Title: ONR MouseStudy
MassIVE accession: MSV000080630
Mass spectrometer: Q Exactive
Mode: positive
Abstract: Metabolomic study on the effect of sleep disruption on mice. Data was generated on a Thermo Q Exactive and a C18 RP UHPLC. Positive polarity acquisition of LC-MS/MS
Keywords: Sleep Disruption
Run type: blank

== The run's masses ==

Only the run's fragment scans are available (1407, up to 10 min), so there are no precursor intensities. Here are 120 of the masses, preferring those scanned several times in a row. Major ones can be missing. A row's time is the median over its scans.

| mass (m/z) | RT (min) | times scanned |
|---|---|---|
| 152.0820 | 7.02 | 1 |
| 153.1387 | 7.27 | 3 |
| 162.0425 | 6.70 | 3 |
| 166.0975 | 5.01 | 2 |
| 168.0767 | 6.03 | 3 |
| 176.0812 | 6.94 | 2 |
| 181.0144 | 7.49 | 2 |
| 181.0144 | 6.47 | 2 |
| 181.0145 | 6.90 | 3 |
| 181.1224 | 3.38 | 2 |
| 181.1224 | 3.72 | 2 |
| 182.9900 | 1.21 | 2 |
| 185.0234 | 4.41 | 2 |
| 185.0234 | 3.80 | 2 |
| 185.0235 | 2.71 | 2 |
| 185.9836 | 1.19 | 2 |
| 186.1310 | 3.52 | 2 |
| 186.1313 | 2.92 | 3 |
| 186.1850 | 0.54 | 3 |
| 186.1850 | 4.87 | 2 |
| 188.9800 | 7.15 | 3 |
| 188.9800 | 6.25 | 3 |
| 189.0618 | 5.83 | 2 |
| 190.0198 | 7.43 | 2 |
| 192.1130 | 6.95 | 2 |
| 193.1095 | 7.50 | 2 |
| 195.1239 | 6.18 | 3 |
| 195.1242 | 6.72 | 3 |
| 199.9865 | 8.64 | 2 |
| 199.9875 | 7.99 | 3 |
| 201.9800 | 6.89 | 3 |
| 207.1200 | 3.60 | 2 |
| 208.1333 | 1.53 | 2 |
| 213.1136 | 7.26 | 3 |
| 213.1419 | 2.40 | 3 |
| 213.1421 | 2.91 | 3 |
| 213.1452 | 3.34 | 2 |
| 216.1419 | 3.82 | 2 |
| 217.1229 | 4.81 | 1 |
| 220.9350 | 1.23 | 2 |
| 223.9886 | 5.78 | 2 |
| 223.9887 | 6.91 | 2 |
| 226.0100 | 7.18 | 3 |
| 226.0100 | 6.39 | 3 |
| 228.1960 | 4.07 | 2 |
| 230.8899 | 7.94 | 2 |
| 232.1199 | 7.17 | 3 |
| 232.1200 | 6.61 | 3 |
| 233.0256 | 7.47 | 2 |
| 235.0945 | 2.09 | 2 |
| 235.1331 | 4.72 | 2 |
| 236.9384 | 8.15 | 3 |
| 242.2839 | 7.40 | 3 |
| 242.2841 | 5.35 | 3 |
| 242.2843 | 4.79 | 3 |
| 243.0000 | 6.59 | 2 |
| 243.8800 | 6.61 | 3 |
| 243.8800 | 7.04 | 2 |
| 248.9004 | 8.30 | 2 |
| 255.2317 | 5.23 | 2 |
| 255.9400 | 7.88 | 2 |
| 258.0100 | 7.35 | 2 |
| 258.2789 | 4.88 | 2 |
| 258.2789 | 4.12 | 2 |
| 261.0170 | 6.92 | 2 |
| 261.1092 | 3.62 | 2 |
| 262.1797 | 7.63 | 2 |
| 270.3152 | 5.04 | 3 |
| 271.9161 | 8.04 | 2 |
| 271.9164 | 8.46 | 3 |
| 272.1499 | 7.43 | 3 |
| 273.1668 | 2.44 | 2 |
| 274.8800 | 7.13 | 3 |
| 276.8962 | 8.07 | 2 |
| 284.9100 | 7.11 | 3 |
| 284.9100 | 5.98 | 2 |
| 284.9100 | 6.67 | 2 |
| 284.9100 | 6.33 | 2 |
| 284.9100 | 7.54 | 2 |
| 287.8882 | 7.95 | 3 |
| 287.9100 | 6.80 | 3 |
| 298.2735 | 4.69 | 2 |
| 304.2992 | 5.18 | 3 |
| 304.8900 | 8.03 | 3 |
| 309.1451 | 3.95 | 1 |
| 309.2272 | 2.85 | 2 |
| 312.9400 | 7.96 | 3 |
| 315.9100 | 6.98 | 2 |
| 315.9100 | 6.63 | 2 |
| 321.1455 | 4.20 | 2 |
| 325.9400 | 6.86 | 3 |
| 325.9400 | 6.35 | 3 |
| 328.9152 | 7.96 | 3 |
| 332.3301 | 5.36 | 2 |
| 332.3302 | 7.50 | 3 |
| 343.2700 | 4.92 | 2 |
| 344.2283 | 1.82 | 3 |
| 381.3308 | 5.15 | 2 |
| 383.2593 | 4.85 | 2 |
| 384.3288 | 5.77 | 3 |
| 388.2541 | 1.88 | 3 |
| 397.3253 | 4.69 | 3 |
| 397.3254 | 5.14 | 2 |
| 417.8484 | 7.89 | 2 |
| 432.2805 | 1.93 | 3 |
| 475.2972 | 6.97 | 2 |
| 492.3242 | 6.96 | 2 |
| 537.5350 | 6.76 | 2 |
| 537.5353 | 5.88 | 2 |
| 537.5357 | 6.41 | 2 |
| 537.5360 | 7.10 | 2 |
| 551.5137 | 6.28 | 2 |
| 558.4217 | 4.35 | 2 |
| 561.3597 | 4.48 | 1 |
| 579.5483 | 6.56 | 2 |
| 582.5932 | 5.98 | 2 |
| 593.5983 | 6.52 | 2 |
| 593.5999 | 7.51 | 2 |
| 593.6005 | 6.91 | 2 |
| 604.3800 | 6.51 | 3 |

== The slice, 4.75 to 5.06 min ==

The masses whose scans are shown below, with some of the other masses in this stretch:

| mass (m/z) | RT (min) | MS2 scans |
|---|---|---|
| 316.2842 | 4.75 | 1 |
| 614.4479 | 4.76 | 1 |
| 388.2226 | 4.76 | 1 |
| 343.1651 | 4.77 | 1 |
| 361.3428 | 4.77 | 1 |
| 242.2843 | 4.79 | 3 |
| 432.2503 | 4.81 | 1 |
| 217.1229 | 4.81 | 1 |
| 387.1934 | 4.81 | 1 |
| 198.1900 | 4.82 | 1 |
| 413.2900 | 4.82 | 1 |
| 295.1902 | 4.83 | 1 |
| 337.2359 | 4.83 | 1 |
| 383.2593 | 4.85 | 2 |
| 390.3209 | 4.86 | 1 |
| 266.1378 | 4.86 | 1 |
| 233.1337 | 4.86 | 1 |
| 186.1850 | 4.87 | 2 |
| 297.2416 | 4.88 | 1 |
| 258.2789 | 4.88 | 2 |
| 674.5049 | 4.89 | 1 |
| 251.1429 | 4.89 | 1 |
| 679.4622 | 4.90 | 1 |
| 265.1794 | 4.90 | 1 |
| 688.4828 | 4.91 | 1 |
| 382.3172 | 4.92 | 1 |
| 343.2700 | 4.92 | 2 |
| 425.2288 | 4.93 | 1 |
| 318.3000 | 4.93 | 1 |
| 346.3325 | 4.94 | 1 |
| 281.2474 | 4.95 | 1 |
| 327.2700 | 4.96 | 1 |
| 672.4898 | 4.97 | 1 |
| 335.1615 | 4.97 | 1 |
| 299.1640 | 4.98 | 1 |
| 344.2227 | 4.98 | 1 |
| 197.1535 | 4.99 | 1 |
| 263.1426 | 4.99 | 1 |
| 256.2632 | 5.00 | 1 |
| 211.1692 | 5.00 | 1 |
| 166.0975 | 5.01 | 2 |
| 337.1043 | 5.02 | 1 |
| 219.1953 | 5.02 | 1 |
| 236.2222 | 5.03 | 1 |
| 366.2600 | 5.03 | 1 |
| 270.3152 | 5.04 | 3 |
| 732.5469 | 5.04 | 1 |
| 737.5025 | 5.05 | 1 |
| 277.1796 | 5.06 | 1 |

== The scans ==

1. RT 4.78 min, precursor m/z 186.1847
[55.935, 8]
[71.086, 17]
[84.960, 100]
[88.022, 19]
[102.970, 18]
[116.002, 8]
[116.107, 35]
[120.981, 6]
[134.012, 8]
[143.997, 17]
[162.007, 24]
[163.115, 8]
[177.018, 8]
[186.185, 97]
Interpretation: Likely formula C11H23NO ([M+H]+, ion C11H24NO+). Some main peaks are unassigned, so the spectrum may be mixed.

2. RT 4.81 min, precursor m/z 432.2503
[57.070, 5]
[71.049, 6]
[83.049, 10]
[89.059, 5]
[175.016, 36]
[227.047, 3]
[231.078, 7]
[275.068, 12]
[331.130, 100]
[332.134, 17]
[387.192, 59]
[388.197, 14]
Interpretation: Mass differences fit C2H7N to 387.192. By mass alone: 83.049 C5H7O+, 71.049 C4H7O+. Ranked ion formulas (unconfirmed): C21H39NO6P+ 0.26.

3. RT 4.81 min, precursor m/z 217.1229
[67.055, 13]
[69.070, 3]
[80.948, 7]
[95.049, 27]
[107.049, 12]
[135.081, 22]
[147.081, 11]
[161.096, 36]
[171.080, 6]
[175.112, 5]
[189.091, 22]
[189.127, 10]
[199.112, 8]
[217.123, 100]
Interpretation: Ion formula C14H17O2+; adduct and structure open. (p = 0.99).
Fragment ions:
217.123 C14H17O2+ (precursor)
199.112 C14H15O+ loss of H2O
189.127 C13H17O+ loss of CO
189.091 C12H13O2+ loss of C2H4
175.112 C12H15O+ loss of C2H2O
171.080 C12H11O+ loss of C2H6O
161.096 C11H13O+ loss of C3H4O
147.081 C10H11O+ loss of C4H6O
135.081 C9H11O+ loss of C5H6O
107.049 C7H7O+
95.049 C6H7O+
69.070 C5H9+
67.055 C5H7+

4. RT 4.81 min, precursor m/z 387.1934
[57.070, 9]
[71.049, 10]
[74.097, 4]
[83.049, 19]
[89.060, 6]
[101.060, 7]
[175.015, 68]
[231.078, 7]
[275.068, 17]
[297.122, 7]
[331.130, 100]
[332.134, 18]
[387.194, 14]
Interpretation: Best ion formula, uncertain: C21H27N2O5+. (p = 0.75).
Fragment ions:
387.194 C21H27N2O5+ (precursor)
331.130 C17H19N2O5+ loss of C4H8
297.122 C17H17N2O3+ loss of C4H10O2
275.068 C13H11N2O5+
231.078 C12H11N2O3+
101.060 C5H9O2+
83.049 C5H7O+
71.049 C4H7O+
57.070 C4H9+

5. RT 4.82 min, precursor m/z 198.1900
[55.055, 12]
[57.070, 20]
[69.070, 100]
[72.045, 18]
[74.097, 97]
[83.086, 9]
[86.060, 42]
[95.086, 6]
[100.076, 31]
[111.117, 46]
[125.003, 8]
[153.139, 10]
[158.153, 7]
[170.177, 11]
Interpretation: No annotation.

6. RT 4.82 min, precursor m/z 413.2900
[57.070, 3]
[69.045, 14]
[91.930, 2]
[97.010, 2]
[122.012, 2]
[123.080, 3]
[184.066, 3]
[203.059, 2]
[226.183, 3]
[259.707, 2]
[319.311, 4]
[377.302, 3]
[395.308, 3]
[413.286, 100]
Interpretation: By mass alone: 69.045 C3H5N2+, 57.070 C4H9+.

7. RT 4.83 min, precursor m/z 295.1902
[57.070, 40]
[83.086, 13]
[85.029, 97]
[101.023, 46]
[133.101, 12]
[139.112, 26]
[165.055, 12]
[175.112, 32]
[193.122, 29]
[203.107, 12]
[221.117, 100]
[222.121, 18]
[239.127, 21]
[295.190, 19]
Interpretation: Likely formula C17H26O4 ([M+H]+, ion C17H27O4+). (p = 0.88).
Fragment ions:
295.190 C17H27O4+ (precursor)
239.127 C13H19O4+ loss of C4H8
221.117 C13H17O3+ loss of C4H10O
193.122 C12H17O2+
175.112 C12H15O+
165.055 C9H9O3+
139.112 C9H15O+
133.101 C10H13+
101.023 C4H5O3+
85.029 C4H5O2+
83.086 C6H11+
57.070 C4H9+

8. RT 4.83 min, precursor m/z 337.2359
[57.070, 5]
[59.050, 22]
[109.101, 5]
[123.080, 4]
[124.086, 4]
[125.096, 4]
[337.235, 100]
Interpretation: Best ion formula, uncertain: C20H33O4+. (p = 0.73).
Fragment ions:
337.235 C20H33O4+ (precursor)
125.096 C8H13O+
123.080 C8H11O+
109.101 C8H13+
59.050 C3H7O+
57.070 C4H9+

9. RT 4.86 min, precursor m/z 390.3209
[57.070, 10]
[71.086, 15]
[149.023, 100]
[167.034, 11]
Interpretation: Likely formula C21H40O5 ([M+NH4]+, ion C21H44NO5+).

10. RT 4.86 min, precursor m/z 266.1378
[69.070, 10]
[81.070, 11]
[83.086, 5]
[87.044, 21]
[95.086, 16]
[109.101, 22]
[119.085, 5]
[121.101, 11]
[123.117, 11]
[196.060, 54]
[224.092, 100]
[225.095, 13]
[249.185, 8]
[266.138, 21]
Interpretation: Best ion formula, uncertain: C14H20NO4+. This spectrum alone may not be enough to confirm it. (p = 0.66).
Fragment ions:
266.138 C14H20NO4+ (precursor)
224.092 C11H14NO4+ loss of C3H6
196.060 C9H10NO4+ loss of C5H10
123.117 C9H15+
121.101 C9H13+
119.085 C9H11+
109.101 C8H13+
95.086 C7H11+
87.044 C4H7O2+
83.086 C6H11+
81.070 C6H9+
69.070 C5H9+

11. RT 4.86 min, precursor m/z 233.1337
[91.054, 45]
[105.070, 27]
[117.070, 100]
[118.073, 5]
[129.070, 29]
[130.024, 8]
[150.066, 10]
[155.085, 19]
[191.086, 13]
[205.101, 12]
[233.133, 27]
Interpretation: Ion formula C18H17+; adduct and structure open. (p = 1.00).
Fragment ions:
233.133 C18H17+ (precursor)
205.101 C16H13+ loss of C2H4
191.086 C15H11+ loss of C3H6
155.085 C12H11+ loss of C6H6
129.070 C10H9+
117.070 C9H9+
105.070 C8H9+
91.054 C7H7+

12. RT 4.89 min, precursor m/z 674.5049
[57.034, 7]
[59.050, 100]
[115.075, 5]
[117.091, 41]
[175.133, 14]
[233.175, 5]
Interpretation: PPG (11), CC(O)COC(C)COC(C)COC(C)COC(C)COC(C)COC(C)COC(C)COC(C)COC(C)COC(C)CO; C33H68O12, [M+NH4]+. No standard was run. (p = 0.94). Class: Organooxygen compounds.
Chance of each structure for C33H68O12 [M+NH4]+:
PPG (11), CC(O)COC(C)COC(C)COC(C)COC(C)COC(C)COC(C)COC(C)COC(C)COC(C)COC(C)CO, p=0.94
not listed, p=0.06
Fragment ions:
233.175 C12H25O4+
175.133 C9H19O3+
117.091 C6H13O2+
115.075 C6H11O2+
59.050 C3H7O+
57.034 C3H5O+

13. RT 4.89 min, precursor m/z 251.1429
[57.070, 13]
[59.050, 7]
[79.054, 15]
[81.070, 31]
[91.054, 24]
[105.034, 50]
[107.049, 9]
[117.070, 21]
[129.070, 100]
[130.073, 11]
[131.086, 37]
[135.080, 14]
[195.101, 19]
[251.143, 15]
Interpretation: Ion formula C18H19O+; adduct and structure open. (p = 0.99).
Fragment ions:
251.143 C18H19O+ (precursor)
135.080 C9H11O+
131.086 C10H11+
129.070 C10H9+
117.070 C9H9+
107.049 C7H7O+
105.034 C7H5O+
91.054 C7H7+
81.070 C6H9+
79.054 C6H7+
59.050 C3H7O+
57.070 C4H9+

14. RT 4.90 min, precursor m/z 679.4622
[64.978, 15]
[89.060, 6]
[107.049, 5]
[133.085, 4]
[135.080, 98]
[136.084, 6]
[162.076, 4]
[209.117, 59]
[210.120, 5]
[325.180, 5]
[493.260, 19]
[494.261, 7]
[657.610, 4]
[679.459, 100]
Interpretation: Appears at about the same time as scan 12, and together they fit one molecule, C33H68O12, as [M+NH4]+ there and [M+Na]+ here. [M+Na]+ of C33H68O12, probably PPG (11), CC(O)COC(C)COC(C)COC(C)COC(C)COC(C)COC(C)COC(C)COC(C)COC(C)COC(C)CO. (p = 0.85). Class: Organooxygen compounds. This ion alone may not settle the call.
Fragment ions:
679.459 C33H68NaO12+ (precursor)
493.260 C21H42NaO11+
325.180 C21H25O3+
209.117 C12H17O3+
135.080 C9H11O+
107.049 C7H7O+
89.060 C4H9O2+

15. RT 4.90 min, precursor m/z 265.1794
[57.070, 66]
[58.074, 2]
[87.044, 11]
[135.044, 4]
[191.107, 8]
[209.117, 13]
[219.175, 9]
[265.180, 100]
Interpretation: Ion formula C16H25O3+; adduct and structure open. (p = 1.00).
Fragment ions:
265.180 C16H25O3+ (precursor)
219.175 C15H23O+ loss of CH2O2
209.117 C12H17O3+ loss of C4H8
191.107 C12H15O2+ loss of C4H10O
135.044 C8H7O2+
87.044 C4H7O2+
57.070 C4H9+

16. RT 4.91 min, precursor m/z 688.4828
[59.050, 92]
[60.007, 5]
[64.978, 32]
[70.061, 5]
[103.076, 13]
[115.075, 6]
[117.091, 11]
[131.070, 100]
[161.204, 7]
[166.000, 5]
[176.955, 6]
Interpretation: Likely formula C33H66O13 ([M+NH4]+, ion C33H70NO13+). (p = 0.93). Class: Organooxygen compounds.
Chance of each structure for C33H66O13 [M+NH4]+:
CC(O)COC(C)COC(C)COC(C)COC(C)COC(C)COC(C)COC(C)COC(C)COC(C)COC(C)C(=O)O (in silico), p=0.10
CC(O)COC(C)COC(C)COC(C)COC(C)COC(C)COC(C)COC(C)COC(C)COC(C)COCCC(=O)O, p=0.08
not listed, p=0.82
Fragment ions:
131.070 C6H11O3+
117.091 C6H13O2+
115.075 C6H11O2+
103.076 C5H11O2+
59.050 C3H7O+

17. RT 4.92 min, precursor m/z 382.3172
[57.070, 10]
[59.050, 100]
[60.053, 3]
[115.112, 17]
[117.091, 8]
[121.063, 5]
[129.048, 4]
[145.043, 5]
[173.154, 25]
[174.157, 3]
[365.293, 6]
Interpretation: Likely formula C19H40O6 ([M+NH4]+, ion C19H44NO6+). (p = 0.98). Class: Organooxygen compounds.
Chance of each structure for C19H40O6 [M+NH4]+:
5,8,11,14-tetramethyl-4,7,10,13,16-pentaoxaicosan-2-ol, CCCCOCC(C)OCC(C)OCC(C)OCC(C)OCC(C)O, p=0.21
CCCCOC(C)COC(C)COC(C)COC(C)COC(C)CO, p=0.10
CC(C)COC(C)COC(C)COC(C)COC(C)COC(C)CO, p=0.06
not listed, p=0.63
Fragment ions:
173.154 C10H21O2+
117.091 C6H13O2+
115.112 C7H15O+
59.050 C3H7O+
57.070 C4H9+

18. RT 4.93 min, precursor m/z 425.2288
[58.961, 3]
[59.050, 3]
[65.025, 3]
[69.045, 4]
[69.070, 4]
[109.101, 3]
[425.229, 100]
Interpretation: Best ion formula, uncertain: C24H34NaO5+. (p = 0.51).
Chance of each structure for C24H34O5 [M+Na]+:
CC1(C)OCC(=O)C2(CCC3C4CCC5=CC(=O)CCC5(C)C4C(O)CC32C)O1, p=0.10
not listed, p=0.90
Fragment ions:
425.229 C24H34NaO5+ (precursor)
109.101 C8H13+
69.070 C5H9+
59.050 C3H7O+

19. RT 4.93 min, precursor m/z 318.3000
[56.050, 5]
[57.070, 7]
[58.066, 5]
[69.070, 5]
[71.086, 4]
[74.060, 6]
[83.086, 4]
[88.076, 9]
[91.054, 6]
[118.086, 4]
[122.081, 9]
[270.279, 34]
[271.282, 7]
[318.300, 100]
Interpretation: [M+H]+ of C18H39NO3; a weak lead is N,N-bis(2-hydroxyethyl)tetradecan-1-amine oxide, CCCCCCCCCCCCCC[N+]([O-])(CCO)CCO or something close to it. (p = 0.66). Class: Organonitrogen compounds.
Fragment ions:
318.300 C18H40NO3+ (precursor)
270.279 C17H36NO+ loss of CH4O2
122.081 C4H12NO3+
118.086 C5H12NO2+
91.054 C7H7+
88.076 C4H10NO+
83.086 C6H11+
74.060 C3H8NO+
71.086 C5H11+
69.070 C5H9+
58.066 C3H8N+
57.070 C4H9+
56.050 C3H6N+

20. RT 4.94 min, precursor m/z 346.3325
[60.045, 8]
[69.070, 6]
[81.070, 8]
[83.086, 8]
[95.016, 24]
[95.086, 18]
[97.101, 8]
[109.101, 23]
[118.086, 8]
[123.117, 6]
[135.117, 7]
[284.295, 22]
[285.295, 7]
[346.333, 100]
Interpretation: By mass alone: 135.117 C10H15+, 123.117 C9H15+, 118.086 C5H12NO2+, 109.101 C8H13+, 97.101 C7H13+, 95.086 C7H11+, 83.086 C6H11+, 81.070 C6H9+, 69.070 C5H9+, 60.045 C2H6NO+.

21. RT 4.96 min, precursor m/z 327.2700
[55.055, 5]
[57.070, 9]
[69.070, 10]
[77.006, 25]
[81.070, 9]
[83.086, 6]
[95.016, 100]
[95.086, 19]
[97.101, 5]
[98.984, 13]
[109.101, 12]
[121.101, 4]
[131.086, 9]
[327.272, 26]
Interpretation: Best ion formula, uncertain: C23H35O+. A better scan would help confirm this. Some main peaks are unassigned, so the spectrum may be mixed.

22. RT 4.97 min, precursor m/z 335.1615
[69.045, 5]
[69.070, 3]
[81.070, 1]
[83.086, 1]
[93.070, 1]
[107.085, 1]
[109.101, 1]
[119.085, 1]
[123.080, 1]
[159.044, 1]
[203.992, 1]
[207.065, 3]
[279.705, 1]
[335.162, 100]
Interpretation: By mass alone: 119.085 C9H11+, 109.101 C8H13+, 107.085 C8H11+, 93.070 C7H9+, 83.086 C6H11+, 81.070 C6H9+, 69.070 C5H9+, 69.045 C3H5N2+. Ranked ion formulas (unconfirmed): C18H19N6O+ 0.16; C17H23N2O5+ 0.10.

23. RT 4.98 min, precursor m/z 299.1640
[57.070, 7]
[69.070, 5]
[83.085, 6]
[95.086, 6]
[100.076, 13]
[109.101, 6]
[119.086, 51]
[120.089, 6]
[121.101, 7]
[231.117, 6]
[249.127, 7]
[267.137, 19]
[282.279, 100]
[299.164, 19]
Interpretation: Best ion formula, uncertain: C19H23O3+. Some main peaks are unassigned, so the spectrum may be mixed.

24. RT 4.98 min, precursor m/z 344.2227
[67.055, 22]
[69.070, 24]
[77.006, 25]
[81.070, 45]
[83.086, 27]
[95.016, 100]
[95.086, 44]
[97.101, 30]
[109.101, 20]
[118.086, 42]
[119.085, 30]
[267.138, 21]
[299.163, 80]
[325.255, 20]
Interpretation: By mass alone: 119.085 C9H11+, 118.086 C5H12NO2+, 109.101 C8H13+, 97.101 C7H13+, 95.086 C7H11+, 83.086 C6H11+, 81.070 C6H9+, 69.070 C5H9+, 67.055 C5H7+.

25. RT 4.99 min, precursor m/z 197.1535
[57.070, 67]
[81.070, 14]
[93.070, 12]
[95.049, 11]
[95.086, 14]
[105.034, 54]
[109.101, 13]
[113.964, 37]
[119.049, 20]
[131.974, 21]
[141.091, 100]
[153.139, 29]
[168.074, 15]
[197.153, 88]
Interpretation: Ion formula C12H21O2+; adduct and structure open. (p = 1.00).
Fragment ions:
197.153 C12H21O2+ (precursor)
141.091 C8H13O2+ loss of C4H8
109.101 C8H13+ loss of C4H8O2
95.086 C7H11+
95.049 C6H7O+
93.070 C7H9+
81.070 C6H9+
57.070 C4H9+

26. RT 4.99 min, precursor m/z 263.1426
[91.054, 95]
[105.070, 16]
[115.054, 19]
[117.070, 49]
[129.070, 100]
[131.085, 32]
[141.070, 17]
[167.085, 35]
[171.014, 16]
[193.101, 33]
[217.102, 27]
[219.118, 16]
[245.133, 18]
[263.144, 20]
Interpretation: Ion formula C19H19O+; adduct and structure open. (p = 1.00).
Fragment ions:
263.144 C19H19O+ (precursor)
245.133 C19H17+ loss of H2O
219.118 C17H15+ loss of C2H4O
217.102 C17H13+ loss of C2H6O
193.101 C15H13+ loss of C4H6O
167.085 C13H11+ loss of C6H8O
141.070 C11H9+
131.085 C10H11+
129.070 C10H9+
117.070 C9H9+
115.054 C9H7+
105.070 C8H9+
91.054 C7H7+

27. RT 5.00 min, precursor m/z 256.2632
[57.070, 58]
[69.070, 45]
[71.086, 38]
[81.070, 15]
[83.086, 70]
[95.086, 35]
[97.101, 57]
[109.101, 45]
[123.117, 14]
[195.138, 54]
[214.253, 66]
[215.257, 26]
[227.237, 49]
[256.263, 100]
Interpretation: Likely formula C16H33NO ([M+H]+, ion C16H34NO+). (p = 0.84).
Fragment ions:
256.263 C16H34NO+ (precursor)
227.237 C15H31O+ loss of CH3N
214.253 C14H32N+ loss of C2H2O
123.117 C9H15+
109.101 C8H13+
97.101 C7H13+
95.086 C7H11+
83.086 C6H11+
81.070 C6H9+
71.086 C5H11+
69.070 C5H9+
57.070 C4H9+

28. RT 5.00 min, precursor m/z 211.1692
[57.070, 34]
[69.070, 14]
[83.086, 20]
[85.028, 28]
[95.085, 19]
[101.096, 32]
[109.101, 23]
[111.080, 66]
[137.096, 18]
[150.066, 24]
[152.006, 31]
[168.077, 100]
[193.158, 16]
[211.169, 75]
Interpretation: Likely formula C13H22O2 ([M+H]+, ion C13H23O2+). (p = 0.92).
Fragment ions:
211.169 C13H23O2+ (precursor)
193.158 C13H21O+ loss of H2O
137.096 C9H13O+ loss of C4H10O
111.080 C7H11O+
109.101 C8H13+
101.096 C6H13O+
95.085 C7H11+
85.028 C4H5O2+
83.086 C6H11+
69.070 C5H9+
57.070 C4H9+

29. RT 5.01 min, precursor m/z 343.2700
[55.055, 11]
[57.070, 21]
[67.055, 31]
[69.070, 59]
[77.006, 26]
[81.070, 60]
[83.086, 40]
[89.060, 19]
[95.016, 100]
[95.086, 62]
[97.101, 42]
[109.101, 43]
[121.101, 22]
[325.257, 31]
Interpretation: By mass alone: 121.101 C9H13+, 109.101 C8H13+, 97.101 C7H13+, 95.086 C7H11+, 89.060 C4H9O2+, 83.086 C6H11+, 81.070 C6H9+, 69.070 C5H9+, 67.055 C5H7+, 57.070 C4H9+, 55.055 C4H7+. Commonly read as 89.060 (polyethylene glycol unit), though other structures fit.

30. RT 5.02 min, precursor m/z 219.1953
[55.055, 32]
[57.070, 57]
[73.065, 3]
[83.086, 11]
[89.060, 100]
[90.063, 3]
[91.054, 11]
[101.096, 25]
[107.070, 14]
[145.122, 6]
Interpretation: Ion formula C12H27O3+; adduct and structure open. (p = 1.00). Class: Organooxygen compounds.
Fragment ions:
145.122 C8H17O2+ loss of C4H10O
107.070 C4H11O3+
101.096 C6H13O+
83.086 C6H11+
57.070 C4H9+
55.055 C4H7+

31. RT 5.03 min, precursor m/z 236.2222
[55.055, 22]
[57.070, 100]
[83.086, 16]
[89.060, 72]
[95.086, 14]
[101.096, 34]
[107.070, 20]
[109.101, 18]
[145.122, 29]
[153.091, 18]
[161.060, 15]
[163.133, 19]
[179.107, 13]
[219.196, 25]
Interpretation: [M+NH4]+ of C12H26O3, probably 1-[2-(2-butoxyethoxy)ethoxy]butane, CCCCOCCOCCOCCCC. (p = 0.73). Class: Organooxygen compounds.
Chance of each structure for C12H26O3 [M+NH4]+:
1-[2-(2-butoxyethoxy)ethoxy]butane, CCCCOCCOCCOCCCC, p=0.73
not listed, p=0.27
Fragment ions:
219.196 C12H27O3+ loss of NH3
163.133 C8H19O3+ loss of C4H11N
109.101 C8H13+
107.070 C4H11O3+
101.096 C6H13O+
95.086 C7H11+
83.086 C6H11+
57.070 C4H9+
55.055 C4H7+

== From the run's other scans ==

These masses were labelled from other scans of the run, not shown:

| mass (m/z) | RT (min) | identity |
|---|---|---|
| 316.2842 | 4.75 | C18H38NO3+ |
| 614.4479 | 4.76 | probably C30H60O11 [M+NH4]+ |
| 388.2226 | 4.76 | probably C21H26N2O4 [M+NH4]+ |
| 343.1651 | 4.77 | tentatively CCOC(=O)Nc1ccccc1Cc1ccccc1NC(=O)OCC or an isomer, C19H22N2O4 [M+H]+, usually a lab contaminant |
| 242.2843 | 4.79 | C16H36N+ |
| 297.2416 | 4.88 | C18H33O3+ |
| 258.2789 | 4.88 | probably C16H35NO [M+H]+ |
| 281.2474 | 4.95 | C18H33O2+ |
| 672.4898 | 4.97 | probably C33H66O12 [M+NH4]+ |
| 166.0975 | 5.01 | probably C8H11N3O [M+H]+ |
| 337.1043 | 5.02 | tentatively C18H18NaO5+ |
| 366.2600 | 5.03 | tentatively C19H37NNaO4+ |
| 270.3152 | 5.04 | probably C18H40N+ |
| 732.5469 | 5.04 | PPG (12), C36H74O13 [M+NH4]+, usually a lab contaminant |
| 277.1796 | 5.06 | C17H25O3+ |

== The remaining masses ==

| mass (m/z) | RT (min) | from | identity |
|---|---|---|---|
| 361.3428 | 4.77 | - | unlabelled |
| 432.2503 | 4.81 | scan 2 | unlabelled |
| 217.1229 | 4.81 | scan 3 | C14H17O2+ |
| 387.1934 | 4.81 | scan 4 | tentatively C21H27N2O5+ |
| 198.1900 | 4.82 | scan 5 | unlabelled |
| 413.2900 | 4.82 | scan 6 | unlabelled |
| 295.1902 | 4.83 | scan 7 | probably C17H26O4 [M+H]+ |
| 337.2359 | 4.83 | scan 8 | tentatively C20H33O4+ |
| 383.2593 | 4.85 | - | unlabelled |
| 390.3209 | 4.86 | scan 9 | probably C21H40O5 [M+NH4]+ |
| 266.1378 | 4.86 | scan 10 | tentatively C14H20NO4+ |
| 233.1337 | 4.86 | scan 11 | C18H17+ |
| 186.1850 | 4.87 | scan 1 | probably C11H23NO [M+H]+ (the spectrum may be mixed) |
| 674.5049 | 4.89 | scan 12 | PPG (11), C33H68O12 [M+NH4]+, usually a lab contaminant |
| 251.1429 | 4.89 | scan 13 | C18H19O+ |
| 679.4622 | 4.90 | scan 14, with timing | probably [M+Na]+ of the molecule that gives 674.5049 (PPG (11)), usually a lab contaminant |
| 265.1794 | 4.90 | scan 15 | C16H25O3+ |
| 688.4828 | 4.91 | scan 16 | probably C33H66O13 [M+NH4]+ |
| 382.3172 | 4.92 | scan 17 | probably C19H40O6 [M+NH4]+ |
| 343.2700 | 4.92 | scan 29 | unlabelled |
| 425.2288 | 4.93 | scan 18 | tentatively C24H34NaO5+ |
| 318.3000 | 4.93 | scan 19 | tentatively N,N-bis(2-hydroxyethyl)tetradecan-1-amine oxide or an isomer, C18H39NO3 [M+H]+, usually a lab contaminant |
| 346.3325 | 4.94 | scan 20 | unlabelled |
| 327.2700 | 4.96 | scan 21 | tentatively C23H35O+ (the spectrum may be mixed) |
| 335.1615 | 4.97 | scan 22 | unlabelled |
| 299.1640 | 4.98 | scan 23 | tentatively C19H23O3+ (the spectrum may be mixed) |
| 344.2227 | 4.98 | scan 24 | unlabelled |
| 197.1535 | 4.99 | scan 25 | C12H21O2+ |
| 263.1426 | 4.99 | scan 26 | C19H19O+ |
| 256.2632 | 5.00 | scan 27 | probably C16H33NO [M+H]+ |
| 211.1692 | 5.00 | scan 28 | probably C13H22O2 [M+H]+ |
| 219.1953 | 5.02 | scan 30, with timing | probably [M+H]+ of the molecule that gives 236.2222 (likely 1-[2-(2-butoxyethoxy)ethoxy]butane), usually a lab contaminant |
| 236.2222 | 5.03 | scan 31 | likely 1-[2-(2-butoxyethoxy)ethoxy]butane, C12H26O3 [M+NH4]+, usually a lab contaminant |
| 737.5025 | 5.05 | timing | probably [M+Na]+ of the molecule that gives 732.5469 (PPG (12)), usually a lab contaminant |

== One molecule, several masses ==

- At 4.89 min, 2 masses probably come from one molecule, PPG (11) (C33H68O12), usually a lab contaminant: 674.5049 [M+NH4]+ and 679.4622 [M+Na]+.
- At 5.03 min, 2 masses probably come from one molecule, likely 1-[2-(2-butoxyethoxy)ethoxy]butane (C12H26O3), usually a lab contaminant: 236.2222 [M+NH4]+ and 219.1953 [M+H]+.
- At 5.04 min, 2 masses probably come from one molecule, PPG (12) (C36H74O13), usually a lab contaminant: 732.5469 [M+NH4]+ and 737.5025 [M+Na]+.